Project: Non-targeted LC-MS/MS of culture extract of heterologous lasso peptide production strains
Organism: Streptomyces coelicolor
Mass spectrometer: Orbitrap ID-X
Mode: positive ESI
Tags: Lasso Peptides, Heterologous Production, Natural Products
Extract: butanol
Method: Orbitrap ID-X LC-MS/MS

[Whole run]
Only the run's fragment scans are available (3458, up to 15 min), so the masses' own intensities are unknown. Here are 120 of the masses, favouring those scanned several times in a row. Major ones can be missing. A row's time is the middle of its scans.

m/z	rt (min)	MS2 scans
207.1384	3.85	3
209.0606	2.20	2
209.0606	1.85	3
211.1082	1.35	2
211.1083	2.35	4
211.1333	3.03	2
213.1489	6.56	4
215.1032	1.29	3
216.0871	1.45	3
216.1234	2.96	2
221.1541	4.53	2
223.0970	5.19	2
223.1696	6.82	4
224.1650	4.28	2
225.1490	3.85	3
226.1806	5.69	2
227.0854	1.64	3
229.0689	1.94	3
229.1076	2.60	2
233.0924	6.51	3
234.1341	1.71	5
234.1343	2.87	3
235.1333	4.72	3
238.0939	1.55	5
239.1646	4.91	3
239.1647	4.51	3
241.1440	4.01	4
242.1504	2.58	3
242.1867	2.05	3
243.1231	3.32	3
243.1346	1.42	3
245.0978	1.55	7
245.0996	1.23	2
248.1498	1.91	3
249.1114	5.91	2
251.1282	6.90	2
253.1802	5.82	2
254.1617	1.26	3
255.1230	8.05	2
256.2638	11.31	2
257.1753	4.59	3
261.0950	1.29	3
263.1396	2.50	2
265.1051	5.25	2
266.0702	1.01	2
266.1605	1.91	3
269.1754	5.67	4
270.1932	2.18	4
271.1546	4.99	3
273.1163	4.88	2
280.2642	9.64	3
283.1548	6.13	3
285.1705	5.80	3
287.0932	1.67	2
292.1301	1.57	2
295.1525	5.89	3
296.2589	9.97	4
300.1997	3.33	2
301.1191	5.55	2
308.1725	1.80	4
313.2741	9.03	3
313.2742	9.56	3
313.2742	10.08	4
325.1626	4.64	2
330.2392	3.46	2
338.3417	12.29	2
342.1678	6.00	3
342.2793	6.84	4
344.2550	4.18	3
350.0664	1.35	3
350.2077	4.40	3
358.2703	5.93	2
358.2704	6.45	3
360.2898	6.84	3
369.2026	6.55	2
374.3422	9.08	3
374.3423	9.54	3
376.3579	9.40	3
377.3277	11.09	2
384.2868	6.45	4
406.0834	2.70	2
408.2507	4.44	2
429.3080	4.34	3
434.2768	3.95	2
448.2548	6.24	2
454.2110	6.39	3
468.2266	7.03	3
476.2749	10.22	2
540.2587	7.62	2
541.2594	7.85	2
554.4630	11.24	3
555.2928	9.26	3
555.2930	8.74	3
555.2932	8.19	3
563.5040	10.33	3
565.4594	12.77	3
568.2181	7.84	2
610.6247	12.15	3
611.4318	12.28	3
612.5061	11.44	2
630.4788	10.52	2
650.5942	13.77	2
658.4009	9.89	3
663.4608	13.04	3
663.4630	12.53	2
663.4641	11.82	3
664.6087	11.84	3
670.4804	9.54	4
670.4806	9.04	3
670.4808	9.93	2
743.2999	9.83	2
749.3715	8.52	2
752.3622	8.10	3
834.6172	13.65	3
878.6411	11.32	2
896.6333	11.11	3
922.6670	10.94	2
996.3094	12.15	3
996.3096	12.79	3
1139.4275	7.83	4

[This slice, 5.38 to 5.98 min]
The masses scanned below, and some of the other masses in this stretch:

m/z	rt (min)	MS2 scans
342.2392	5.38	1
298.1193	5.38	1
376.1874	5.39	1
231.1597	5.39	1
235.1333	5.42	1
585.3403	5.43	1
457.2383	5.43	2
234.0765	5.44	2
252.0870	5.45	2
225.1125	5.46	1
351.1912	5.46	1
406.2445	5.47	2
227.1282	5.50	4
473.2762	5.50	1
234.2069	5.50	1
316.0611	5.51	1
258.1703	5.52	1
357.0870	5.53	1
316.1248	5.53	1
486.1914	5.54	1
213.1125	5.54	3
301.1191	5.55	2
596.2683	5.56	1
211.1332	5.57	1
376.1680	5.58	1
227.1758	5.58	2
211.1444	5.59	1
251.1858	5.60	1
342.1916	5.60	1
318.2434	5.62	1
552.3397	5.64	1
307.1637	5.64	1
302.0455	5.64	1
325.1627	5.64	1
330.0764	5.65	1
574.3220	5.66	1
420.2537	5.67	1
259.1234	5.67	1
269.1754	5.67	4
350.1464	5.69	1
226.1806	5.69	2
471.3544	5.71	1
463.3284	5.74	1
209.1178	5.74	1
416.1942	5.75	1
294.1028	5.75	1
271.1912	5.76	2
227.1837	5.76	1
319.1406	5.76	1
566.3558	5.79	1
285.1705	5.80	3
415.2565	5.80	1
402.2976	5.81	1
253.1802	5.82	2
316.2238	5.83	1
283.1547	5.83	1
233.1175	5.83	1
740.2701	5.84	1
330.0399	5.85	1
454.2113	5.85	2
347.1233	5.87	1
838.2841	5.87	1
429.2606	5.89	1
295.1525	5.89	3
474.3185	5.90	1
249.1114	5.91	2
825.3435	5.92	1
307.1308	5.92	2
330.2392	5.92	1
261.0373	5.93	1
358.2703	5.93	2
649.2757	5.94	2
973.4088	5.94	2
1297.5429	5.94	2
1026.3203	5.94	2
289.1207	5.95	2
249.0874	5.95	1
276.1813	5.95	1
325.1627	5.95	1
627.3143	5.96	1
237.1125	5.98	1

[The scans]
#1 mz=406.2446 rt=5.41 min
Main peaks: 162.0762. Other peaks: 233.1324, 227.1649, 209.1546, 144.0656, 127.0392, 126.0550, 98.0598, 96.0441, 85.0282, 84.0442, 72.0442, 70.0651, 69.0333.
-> Ion formula C19H36NO8+; adduct and structure open. Estimated probability 0.91.
Annotated peaks:
- m/z 162.0762 C6H12NO4+
- m/z 144.0656 C6H10NO3+
- m/z 84.0442 C4H6NO+
- m/z 72.0442 C3H6NO+

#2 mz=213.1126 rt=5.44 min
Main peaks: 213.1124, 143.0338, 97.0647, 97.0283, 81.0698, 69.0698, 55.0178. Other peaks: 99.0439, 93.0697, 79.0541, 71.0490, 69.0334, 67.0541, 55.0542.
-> Ion formula C11H17O4+; adduct and structure open. Estimated probability 1.00.
Annotated peaks:
- m/z 213.1124 C11H17O4+ (precursor)
- m/z 143.0338 C6H7O4+
- m/z 99.0439 C5H7O2+
- m/z 97.0647 C6H9O+
- m/z 97.0283 C5H5O2+
- m/z 93.0697 C7H9+
- m/z 81.0698 C6H9+
- m/z 79.0541 C6H7+
- m/z 71.0490 C4H7O+
- m/z 69.0698 C5H9+
- m/z 69.0334 C4H5O+
- m/z 67.0541 C5H7+
- m/z 55.0542 C4H7+
- m/z 55.0178 C3H3O+

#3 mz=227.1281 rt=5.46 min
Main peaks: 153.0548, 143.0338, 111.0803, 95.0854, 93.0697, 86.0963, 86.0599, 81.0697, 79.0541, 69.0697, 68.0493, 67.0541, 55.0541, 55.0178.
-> Precursor loses C5H8O4 to 95.0854, C6H10O4 to 81.0697. Fragments with one fitting formula: 153.0548 C8H9O3+, 143.0338 C6H7O4+, 111.0803 C7H11O+, 95.0854 C7H11+, 93.0697 C7H9+, 86.0963 C5H12N+, 81.0697 C6H9+, 79.0541 C6H7+, 69.0697 C5H9+, 68.0493 C4H6N+, 67.0541 C5H7+, 55.0541 C4H7+, 55.0178 C3H3O+. Commonly read as 86.0963 (leucine or isoleucine immonium), though other structures fit. No confident formula. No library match.

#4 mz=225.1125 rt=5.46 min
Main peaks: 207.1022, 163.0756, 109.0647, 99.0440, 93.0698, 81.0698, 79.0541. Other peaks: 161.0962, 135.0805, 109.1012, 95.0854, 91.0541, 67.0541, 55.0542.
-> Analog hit: Jasmonic acid | CCC=CCC1C(=O)CCC1CC(=O)O | [M+H]+ | delta +13.9793 | +O -H2. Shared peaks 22, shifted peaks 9. Ion C12H17O4+, neutral C12H16O4. Treat the relationship as a lead only.
Annotated peaks:
- m/z 161.0962 C11H13O+
- m/z 135.0805 C9H11O+
- m/z 109.1012 C8H13+
- m/z 109.0647 C7H9O+
- m/z 99.0440 C5H7O2+
- m/z 95.0854 C7H11+
- m/z 93.0698 C7H9+
- m/z 91.0541 C7H7+
- m/z 81.0698 C6H9+
- m/z 79.0541 C6H7+
- m/z 67.0541 C5H7+
- m/z 55.0542 C4H7+

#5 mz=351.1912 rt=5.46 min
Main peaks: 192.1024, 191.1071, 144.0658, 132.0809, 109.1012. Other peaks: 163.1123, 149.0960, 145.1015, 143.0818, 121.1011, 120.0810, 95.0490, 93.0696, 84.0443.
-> Fragments with one fitting formula: 163.1123 C11H15O+, 149.0960 C10H13O+, 145.1015 C11H13+, 144.0658 C6H10NO3+, 143.0818 C6H11N2O2+, 132.0809 C9H10N+, 121.1011 C9H13+, 120.0810 C8H10N+, 109.1012 C8H13+, 95.0490 C6H7O+, 93.0696 C7H9+, 84.0443 C4H6NO+. Tentative formulas, best first: C18H27N2O5+, score 0.31. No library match.

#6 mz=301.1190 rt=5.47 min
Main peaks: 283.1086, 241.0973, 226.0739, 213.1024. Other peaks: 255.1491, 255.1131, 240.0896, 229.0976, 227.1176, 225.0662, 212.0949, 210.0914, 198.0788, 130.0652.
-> C16H17N2O4+; most likely C16H16N2O4 as [M+H]+. No structure assigned. Estimated probability 0.75.
Annotated peaks:
- m/z 283.1086 C16H15N2O3+
- m/z 255.1131 C15H15N2O2+
- m/z 241.0973 C14H13N2O2+
- m/z 240.0896 C14H12N2O2+•
- m/z 229.0976 C13H13N2O2+
- m/z 227.1176 C14H15N2O+
- m/z 226.0739 C13H10N2O2+•
- m/z 225.0662 C13H9N2O2+
- m/z 213.1024 C13H13N2O+
- m/z 210.0914 C14H12NO+
- m/z 130.0652 C9H8N+

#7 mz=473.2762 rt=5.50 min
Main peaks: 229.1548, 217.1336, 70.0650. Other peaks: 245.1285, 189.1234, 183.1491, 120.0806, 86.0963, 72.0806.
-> Ion formula C25H37N4O5+; adduct and structure open. Estimated probability 0.94.
Annotated peaks:
- m/z 245.1285 C14H17N2O2+
- m/z 229.1548 C11H21N2O3+
- m/z 217.1336 C13H17N2O+
- m/z 183.1491 C10H19N2O+
- m/z 70.0650 C4H8N+

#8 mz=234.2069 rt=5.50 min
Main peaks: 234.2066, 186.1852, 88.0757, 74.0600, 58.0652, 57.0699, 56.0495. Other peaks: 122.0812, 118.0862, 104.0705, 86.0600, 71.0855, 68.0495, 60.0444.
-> Ion formula C12H28NO3+; adduct and structure open. Estimated probability 0.99.
Annotated peaks:
- m/z 234.2066 C12H28NO3+ (precursor)
- m/z 186.1852 C11H24NO+
- m/z 122.0812 C4H12NO3+
- m/z 118.0862 C5H12NO2+
- m/z 88.0757 C4H10NO+
- m/z 86.0600 C4H8NO+
- m/z 74.0600 C3H8NO+
- m/z 71.0855 C5H11+
- m/z 60.0444 C2H6NO+
- m/z 58.0652 C3H8N+
- m/z 57.0699 C4H9+
- m/z 56.0495 C3H6N+

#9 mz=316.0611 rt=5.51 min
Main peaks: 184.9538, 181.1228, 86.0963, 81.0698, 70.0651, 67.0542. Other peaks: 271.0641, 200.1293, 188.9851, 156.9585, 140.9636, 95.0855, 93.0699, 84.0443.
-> Fragments with one fitting formula: 95.0855 C7H11+, 93.0699 C7H9+, 86.0963 C5H12N+, 84.0443 C4H6NO+, 81.0698 C6H9+, 70.0651 C4H8N+, 67.0542 C5H7+. Commonly read as 86.0963 (leucine or isoleucine immonium), 70.0651 (proline immonium), though other structures fit. Tentative formulas, best first: C11H14N3O6S+, score 0.11. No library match.

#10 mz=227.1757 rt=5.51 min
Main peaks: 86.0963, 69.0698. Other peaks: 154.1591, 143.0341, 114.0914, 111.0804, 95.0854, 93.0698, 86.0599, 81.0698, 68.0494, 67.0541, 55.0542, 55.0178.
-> C12H23N2O2+; most likely C12H22N2O2 as [M+H]+. No structure assigned. Estimated probability 0.87.
Annotated peaks:
- m/z 154.1591 C10H20N+
- m/z 114.0914 C6H12NO+
- m/z 111.0804 C7H11O+
- m/z 95.0854 C7H11+
- m/z 93.0698 C7H9+
- m/z 86.0963 C5H12N+
- m/z 86.0599 C4H8NO+
- m/z 81.0698 C6H9+
- m/z 69.0698 C5H9+
- m/z 68.0494 C4H6N+
- m/z 67.0541 C5H7+
- m/z 55.0542 C4H7+
- m/z 55.0178 C3H3O+
Chance of each structure for C12H22N2O2 [M+H]+:
- Cyclo(L-leucyl-leucyl), CC(C)CC1NC(=O)C(CC(C)C)NC1=O: 0.28
- Cyclo-(Leu-Ile), CCC(C)C1N=C(O)C(CC(C)C)N=C1O: 0.04
- other: 0.68

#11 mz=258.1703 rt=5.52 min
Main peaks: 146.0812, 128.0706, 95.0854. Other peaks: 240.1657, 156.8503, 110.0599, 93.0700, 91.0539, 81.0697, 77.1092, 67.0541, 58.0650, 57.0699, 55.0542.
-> Ion formula C13H24NO4+; adduct and structure open. Estimated probability 0.98.
Annotated peaks:
- m/z 146.0812 C6H12NO3+
- m/z 128.0706 C6H10NO2+
- m/z 110.0599 C6H8NO+
- m/z 95.0854 C7H11+
- m/z 93.0700 C7H9+
- m/z 91.0539 C7H7+
- m/z 81.0697 C6H9+
- m/z 67.0541 C5H7+
- m/z 58.0650 C3H8N+
- m/z 57.0699 C4H9+
- m/z 55.0542 C4H7+

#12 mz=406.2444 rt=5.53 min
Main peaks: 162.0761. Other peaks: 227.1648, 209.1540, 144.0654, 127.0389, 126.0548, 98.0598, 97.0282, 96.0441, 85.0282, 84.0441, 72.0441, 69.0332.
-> Ion formula C19H36NO8+; adduct and structure open. Estimated probability 0.91.
Annotated peaks:
- m/z 209.1540 C13H21O2+
- m/z 162.0761 C6H12NO4+
- m/z 144.0654 C6H10NO3+
- m/z 126.0548 C6H8NO2+
- m/z 84.0441 C4H6NO+
- m/z 72.0441 C3H6NO+

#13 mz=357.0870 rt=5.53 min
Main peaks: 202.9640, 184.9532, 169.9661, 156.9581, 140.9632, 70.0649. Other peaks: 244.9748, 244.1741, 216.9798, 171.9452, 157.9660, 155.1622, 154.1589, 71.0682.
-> Fragments with one fitting formula: 154.1589 C10H20N+, 70.0649 C4H8N+. Commonly read as 70.0649 (proline immonium), though other structures fit. No confident formula. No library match.

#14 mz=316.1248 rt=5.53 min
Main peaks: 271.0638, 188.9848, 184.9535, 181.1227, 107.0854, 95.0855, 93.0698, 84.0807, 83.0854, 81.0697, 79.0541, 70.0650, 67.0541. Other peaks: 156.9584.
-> Fragments with one fitting formula: 107.0854 C8H11+, 95.0855 C7H11+, 93.0698 C7H9+, 84.0807 C5H10N+, 83.0854 C6H11+, 81.0697 C6H9+, 79.0541 C6H7+, 70.0650 C4H8N+, 67.0541 C5H7+. Commonly read as 84.0807 (lysine or pipecolate immonium), 70.0650 (proline immonium), though other structures fit. No confident formula. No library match.

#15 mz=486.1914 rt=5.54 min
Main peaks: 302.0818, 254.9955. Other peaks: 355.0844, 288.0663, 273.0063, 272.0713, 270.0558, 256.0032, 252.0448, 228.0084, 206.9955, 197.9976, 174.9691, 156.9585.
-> Tentative formulas, best first: C21H32N3O8S+, score 0.23. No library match.

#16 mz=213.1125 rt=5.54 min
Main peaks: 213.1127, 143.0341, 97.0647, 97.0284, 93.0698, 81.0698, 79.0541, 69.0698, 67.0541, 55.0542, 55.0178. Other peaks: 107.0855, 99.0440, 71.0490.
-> Ion formula C11H17O4+; adduct and structure open. Estimated probability 1.00.
Annotated peaks:
- m/z 213.1127 C11H17O4+ (precursor)
- m/z 143.0341 C6H7O4+
- m/z 107.0855 C8H11+
- m/z 99.0440 C5H7O2+
- m/z 97.0647 C6H9O+
- m/z 97.0284 C5H5O2+
- m/z 93.0698 C7H9+
- m/z 81.0698 C6H9+
- m/z 79.0541 C6H7+
- m/z 71.0490 C4H7O+
- m/z 69.0698 C5H9+
- m/z 67.0541 C5H7+
- m/z 55.0542 C4H7+
- m/z 55.0178 C3H3O+

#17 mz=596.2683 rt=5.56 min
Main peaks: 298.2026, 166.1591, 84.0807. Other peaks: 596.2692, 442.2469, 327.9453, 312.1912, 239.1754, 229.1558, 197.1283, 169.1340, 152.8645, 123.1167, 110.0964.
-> Ion formula probably C27H43NNaO12+. This ion alone may not settle the call.

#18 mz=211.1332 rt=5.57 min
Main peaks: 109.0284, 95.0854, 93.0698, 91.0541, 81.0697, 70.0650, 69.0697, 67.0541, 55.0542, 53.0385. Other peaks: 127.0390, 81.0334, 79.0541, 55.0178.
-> Fragments with one fitting formula: 127.0390 C6H7O3+, 109.0284 C6H5O2+, 95.0854 C7H11+, 93.0698 C7H9+, 91.0541 C7H7+, 81.0697 C6H9+, 81.0334 C5H5O+, 79.0541 C6H7+, 69.0697 C5H9+, 67.0541 C5H7+, 55.0542 C4H7+, 55.0178 C3H3O+, 53.0385 C4H5+. Commonly read as 91.0541 (benzyl or tropylium), though other structures fit. No confident formula. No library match.

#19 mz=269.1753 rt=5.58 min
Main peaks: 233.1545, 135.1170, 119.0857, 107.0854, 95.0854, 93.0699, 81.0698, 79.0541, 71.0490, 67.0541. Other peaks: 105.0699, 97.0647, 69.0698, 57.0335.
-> Ion formula C15H25O4+; adduct and structure open. Estimated probability 1.00.
Annotated peaks:
- m/z 135.1170 C10H15+
- m/z 119.0857 C9H11+
- m/z 107.0854 C8H11+
- m/z 105.0699 C8H9+
- m/z 97.0647 C6H9O+
- m/z 95.0854 C7H11+
- m/z 93.0699 C7H9+
- m/z 81.0698 C6H9+
- m/z 79.0541 C6H7+
- m/z 71.0490 C4H7O+
- m/z 69.0698 C5H9+
- m/z 67.0541 C5H7+
- m/z 57.0335 C3H5O+

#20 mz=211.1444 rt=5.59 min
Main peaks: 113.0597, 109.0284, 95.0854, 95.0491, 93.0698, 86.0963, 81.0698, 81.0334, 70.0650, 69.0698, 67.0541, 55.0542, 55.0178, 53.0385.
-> Ion formula probably C11H19N2O2+. Estimated probability 0.84.
Annotated peaks:
- m/z 113.0597 C6H9O2+
- m/z 109.0284 C6H5O2+
- m/z 95.0854 C7H11+
- m/z 95.0491 C6H7O+
- m/z 93.0698 C7H9+
- m/z 86.0963 C5H12N+
- m/z 81.0698 C6H9+
- m/z 81.0334 C5H5O+
- m/z 70.0650 C4H8N+
- m/z 69.0698 C5H9+
- m/z 67.0541 C5H7+
- m/z 55.0542 C4H7+
- m/z 55.0178 C3H3O+
- m/z 53.0385 C4H5+

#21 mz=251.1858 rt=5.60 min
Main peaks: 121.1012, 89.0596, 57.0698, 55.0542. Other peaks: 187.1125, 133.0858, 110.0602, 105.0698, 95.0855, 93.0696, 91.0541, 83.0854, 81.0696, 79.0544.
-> C12H27O5+; most likely C12H26O5 as [M+H]+. No structure assigned. Estimated probability 0.98.
Annotated peaks:
- m/z 133.0858 C6H13O3+
- m/z 121.1012 C9H13+
- m/z 105.0698 C8H9+
- m/z 95.0855 C7H11+
- m/z 93.0696 C7H9+
- m/z 91.0541 C7H7+
- m/z 89.0596 C4H9O2+
- m/z 83.0854 C6H11+
- m/z 81.0696 C6H9+
- m/z 79.0544 C6H7+
- m/z 57.0698 C4H9+
- m/z 55.0542 C4H7+

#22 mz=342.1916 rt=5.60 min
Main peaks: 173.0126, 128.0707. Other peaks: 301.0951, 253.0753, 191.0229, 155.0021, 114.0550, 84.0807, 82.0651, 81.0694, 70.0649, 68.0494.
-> Fragments with one fitting formula: 128.0707 C6H10NO2+, 114.0550 C5H8NO2+, 82.0651 C5H8N+. Tentative formulas, best first: C17H28NO6+, score 0.47. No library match.

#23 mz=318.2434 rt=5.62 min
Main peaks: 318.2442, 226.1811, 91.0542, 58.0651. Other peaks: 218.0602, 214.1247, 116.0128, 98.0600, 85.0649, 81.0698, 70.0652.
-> Ion formula C20H32NO2+; adduct and structure open. Estimated probability 1.00.
Annotated peaks:
- m/z 318.2442 C20H32NO2+ (precursor)
- m/z 98.0600 C5H8NO+
- m/z 91.0542 C7H7+
- m/z 85.0649 C5H9O+
- m/z 81.0698 C6H9+
- m/z 70.0652 C4H8N+
- m/z 58.0651 C3H8N+

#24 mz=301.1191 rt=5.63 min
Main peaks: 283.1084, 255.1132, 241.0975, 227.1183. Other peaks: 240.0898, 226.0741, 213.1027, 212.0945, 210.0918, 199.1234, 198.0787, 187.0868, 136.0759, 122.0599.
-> C16H17N2O4+; most likely C16H16N2O4 as [M+H]+. No structure assigned. Estimated probability 0.81.
Annotated peaks:
- m/z 283.1084 C16H15N2O3+
- m/z 255.1132 C15H15N2O2+
- m/z 241.0975 C14H13N2O2+
- m/z 240.0898 C14H12N2O2+•
- m/z 227.1183 C14H15N2O+
- m/z 213.1027 C13H13N2O+
- m/z 210.0918 C14H12NO+
- m/z 199.1234 C13H15N2+
- m/z 187.0868 C11H11N2O+
- m/z 136.0759 C8H10NO+
- m/z 122.0599 C7H8NO+
Chance of each structure for C16H16N2O4 [M+H]+:
- C=CC1=C(C)C(=CC2=C(C)C(=CCC(=O)O)C(=O)N2)NC1=O (in silico): 0.05
- C=CC1=C(C)C(=O)NC1=CC1=C(C)C(=CCC(=O)O)C(=O)N1 (in silico): 0.05
- other: 0.90

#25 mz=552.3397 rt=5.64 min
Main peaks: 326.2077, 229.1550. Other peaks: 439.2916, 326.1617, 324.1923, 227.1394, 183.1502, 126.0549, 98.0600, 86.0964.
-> Ion formula C27H46N5O7+; adduct and structure open. Estimated probability 0.95.
Annotated peaks:
- m/z 326.2077 C16H28N3O4+
- m/z 229.1550 C11H21N2O3+
- m/z 227.1394 C11H19N2O3+
- m/z 86.0964 C5H12N+

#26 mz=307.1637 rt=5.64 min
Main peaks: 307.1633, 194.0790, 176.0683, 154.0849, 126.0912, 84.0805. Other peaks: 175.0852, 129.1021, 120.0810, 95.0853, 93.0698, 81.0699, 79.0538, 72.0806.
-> Ion formula probably C14H24N2NaO4+. Estimated probability 0.51.
Annotated peaks:
- m/z 307.1633 C14H24N2NaO4+ (precursor)
- m/z 194.0790 C8H13NNaO3+
- m/z 176.0683 C8H11NNaO2+
- m/z 129.1021 C6H13N2O+
- m/z 126.0912 C7H12NO+
- m/z 95.0853 C7H11+
- m/z 84.0805 C5H10N+
- m/z 72.0806 C4H10N+

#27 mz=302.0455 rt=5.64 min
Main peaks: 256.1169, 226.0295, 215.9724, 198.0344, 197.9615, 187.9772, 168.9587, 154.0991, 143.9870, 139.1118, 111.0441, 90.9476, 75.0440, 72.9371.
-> Fragments with one fitting formula: 111.0441 C6H7O2+, 75.0440 C3H7O2+. No confident formula. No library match.

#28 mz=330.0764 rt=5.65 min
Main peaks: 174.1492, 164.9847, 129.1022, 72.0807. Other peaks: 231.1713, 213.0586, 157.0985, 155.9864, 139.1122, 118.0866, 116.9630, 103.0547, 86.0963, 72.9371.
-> Fragments with one fitting formula: 129.1022 C6H13N2O+, 86.0963 C5H12N+, 72.0807 C4H10N+. Tentative formulas, best first: C12H16N3O6S+, score 0.23. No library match.

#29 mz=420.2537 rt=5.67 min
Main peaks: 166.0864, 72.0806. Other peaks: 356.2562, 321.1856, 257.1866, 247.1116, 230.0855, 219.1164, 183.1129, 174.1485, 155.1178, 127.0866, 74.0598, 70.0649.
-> Likely Ethamoxytriphetol, CCN(CC)CCOc1ccc(C(O)(Cc2ccc(OC)cc2)c2ccccc2)cc1 (C27H33NO3, [M+H]+). Estimated probability 0.72.
Annotated peaks:
- m/z 321.1856 C22H25O2+
- m/z 247.1116 C18H15O+
- m/z 219.1164 C17H15+
- m/z 166.0864 C9H12NO2+
- m/z 74.0598 C3H8NO+
- m/z 72.0806 C4H10N+
Chance of each structure for C27H33NO3 [M+H]+:
- Ethamoxytriphetol, CCN(CC)CCOc1ccc(C(O)(Cc2ccc(OC)cc2)c2ccccc2)cc1: 0.72
- other: 0.28

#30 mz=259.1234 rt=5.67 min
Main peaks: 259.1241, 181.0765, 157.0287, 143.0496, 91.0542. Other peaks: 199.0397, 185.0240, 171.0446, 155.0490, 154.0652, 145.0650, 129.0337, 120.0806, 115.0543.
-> C18H15N2+; most likely C18H14N2 as [M+H]+. No structure assigned.

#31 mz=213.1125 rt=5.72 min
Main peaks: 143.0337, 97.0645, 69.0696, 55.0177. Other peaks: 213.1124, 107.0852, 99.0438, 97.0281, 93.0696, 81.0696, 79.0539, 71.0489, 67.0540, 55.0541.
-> Ion formula C11H17O4+; adduct and structure open. Estimated probability 1.00.
Annotated peaks:
- m/z 213.1124 C11H17O4+ (precursor)
- m/z 143.0337 C6H7O4+
- m/z 107.0852 C8H11+
- m/z 99.0438 C5H7O2+
- m/z 97.0645 C6H9O+
- m/z 97.0281 C5H5O2+
- m/z 93.0696 C7H9+
- m/z 81.0696 C6H9+
- m/z 79.0539 C6H7+
- m/z 71.0489 C4H7O+
- m/z 69.0696 C5H9+
- m/z 67.0540 C5H7+
- m/z 55.0541 C4H7+
- m/z 55.0177 C3H3O+

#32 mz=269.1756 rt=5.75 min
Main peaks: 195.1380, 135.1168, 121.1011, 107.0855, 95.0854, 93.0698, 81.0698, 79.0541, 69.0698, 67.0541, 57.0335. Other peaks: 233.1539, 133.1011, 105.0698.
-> Ion formula C15H25O4+; adduct and structure open. Estimated probability 1.00.
Annotated peaks:
- m/z 233.1539 C15H21O2+
- m/z 195.1380 C12H19O2+
- m/z 135.1168 C10H15+
- m/z 133.1011 C10H13+
- m/z 121.1011 C9H13+
- m/z 107.0855 C8H11+
- m/z 105.0698 C8H9+
- m/z 95.0854 C7H11+
- m/z 93.0698 C7H9+
- m/z 81.0698 C6H9+
- m/z 79.0541 C6H7+
- m/z 69.0698 C5H9+
- m/z 67.0541 C5H7+
- m/z 57.0335 C3H5O+

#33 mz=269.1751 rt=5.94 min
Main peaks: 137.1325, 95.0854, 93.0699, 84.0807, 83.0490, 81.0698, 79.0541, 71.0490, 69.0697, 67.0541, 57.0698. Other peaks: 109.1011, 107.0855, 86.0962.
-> Precursor loses C5H8O4 to 137.1325. Fragments with one fitting formula: 137.1325 C10H17+, 109.1011 C8H13+, 107.0855 C8H11+, 95.0854 C7H11+, 93.0699 C7H9+, 86.0962 C5H12N+, 84.0807 C5H10N+, 83.0490 C5H7O+, 81.0698 C6H9+, 79.0541 C6H7+, 71.0490 C4H7O+, 69.0697 C5H9+, 67.0541 C5H7+, 57.0698 C4H9+. Commonly read as 86.0962 (leucine or isoleucine immonium), 84.0807 (lysine or pipecolate immonium), though other structures fit. No confident formula. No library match.

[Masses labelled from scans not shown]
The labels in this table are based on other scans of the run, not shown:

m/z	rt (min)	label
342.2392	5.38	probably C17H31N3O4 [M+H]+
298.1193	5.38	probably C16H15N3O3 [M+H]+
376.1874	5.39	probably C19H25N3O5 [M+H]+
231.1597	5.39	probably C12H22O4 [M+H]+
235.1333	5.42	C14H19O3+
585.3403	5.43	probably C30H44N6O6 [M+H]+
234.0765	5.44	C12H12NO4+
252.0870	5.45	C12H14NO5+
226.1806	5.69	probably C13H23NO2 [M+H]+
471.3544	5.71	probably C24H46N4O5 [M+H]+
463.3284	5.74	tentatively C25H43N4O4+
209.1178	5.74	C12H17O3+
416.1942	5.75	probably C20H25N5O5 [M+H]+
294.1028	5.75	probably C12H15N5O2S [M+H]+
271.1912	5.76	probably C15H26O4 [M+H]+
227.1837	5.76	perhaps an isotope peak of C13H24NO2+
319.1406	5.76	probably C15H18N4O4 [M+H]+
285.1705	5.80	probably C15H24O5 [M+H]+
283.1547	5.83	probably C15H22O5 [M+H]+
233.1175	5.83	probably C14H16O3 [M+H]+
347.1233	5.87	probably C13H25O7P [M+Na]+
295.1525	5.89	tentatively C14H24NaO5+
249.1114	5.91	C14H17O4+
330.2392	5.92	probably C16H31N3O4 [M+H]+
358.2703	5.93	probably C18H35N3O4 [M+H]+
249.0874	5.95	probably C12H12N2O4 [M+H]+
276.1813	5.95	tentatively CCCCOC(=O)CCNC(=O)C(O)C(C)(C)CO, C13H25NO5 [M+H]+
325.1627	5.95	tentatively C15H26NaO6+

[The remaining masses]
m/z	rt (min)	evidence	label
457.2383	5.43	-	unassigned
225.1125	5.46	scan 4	probably C12H16O4 [M+H]+
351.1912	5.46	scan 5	unassigned
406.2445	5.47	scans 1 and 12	C19H36NO8+
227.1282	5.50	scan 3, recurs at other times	unassigned (perhaps background, or a peak's tail)
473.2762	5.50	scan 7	C25H37N4O5+
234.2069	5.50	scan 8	C12H28NO3+
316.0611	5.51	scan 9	unassigned
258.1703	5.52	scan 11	C13H24NO4+
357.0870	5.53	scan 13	unassigned
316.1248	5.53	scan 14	unassigned
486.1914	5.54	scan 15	unassigned
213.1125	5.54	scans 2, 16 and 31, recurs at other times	C11H17O4+ (perhaps background, or a peak's tail)
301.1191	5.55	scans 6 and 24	probably C16H16N2O4 [M+H]+
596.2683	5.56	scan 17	tentatively C27H43NNaO12+
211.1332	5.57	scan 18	unassigned
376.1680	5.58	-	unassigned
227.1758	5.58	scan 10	probably C12H22N2O2 [M+H]+
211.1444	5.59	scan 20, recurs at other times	tentatively C11H19N2O2+ (perhaps background, or a peak's tail)
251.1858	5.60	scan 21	probably C12H26O5 [M+H]+
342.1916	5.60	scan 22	unassigned
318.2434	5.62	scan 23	C20H32NO2+
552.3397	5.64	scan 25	C27H46N5O7+
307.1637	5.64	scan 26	tentatively C14H24N2NaO4+
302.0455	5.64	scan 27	unassigned
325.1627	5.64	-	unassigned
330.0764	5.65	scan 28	unassigned
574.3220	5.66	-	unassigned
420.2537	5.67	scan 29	likely Ethamoxytriphetol, C27H33NO3 [M+H]+
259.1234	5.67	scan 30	probably C18H14N2 [M+H]+
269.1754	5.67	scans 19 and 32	C15H25O4+
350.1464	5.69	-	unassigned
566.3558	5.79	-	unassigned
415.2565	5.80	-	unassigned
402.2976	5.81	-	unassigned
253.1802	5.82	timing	probably [M+H-H2O]+ of the molecule that gives 271.1912 (C15H26O4)
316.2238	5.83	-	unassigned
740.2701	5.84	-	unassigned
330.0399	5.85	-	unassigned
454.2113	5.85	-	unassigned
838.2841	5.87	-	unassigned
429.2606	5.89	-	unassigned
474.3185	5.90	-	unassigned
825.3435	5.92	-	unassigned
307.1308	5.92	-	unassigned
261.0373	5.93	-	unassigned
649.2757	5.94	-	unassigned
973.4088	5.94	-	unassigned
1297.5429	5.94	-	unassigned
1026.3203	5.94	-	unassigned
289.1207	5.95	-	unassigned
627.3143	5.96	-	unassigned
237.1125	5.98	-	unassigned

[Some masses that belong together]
- At 5.76 min, 2 masses probably come from one molecule, C15H26O4: 271.1912 [M+H]+ and 253.1802 [M+H-H2O]+.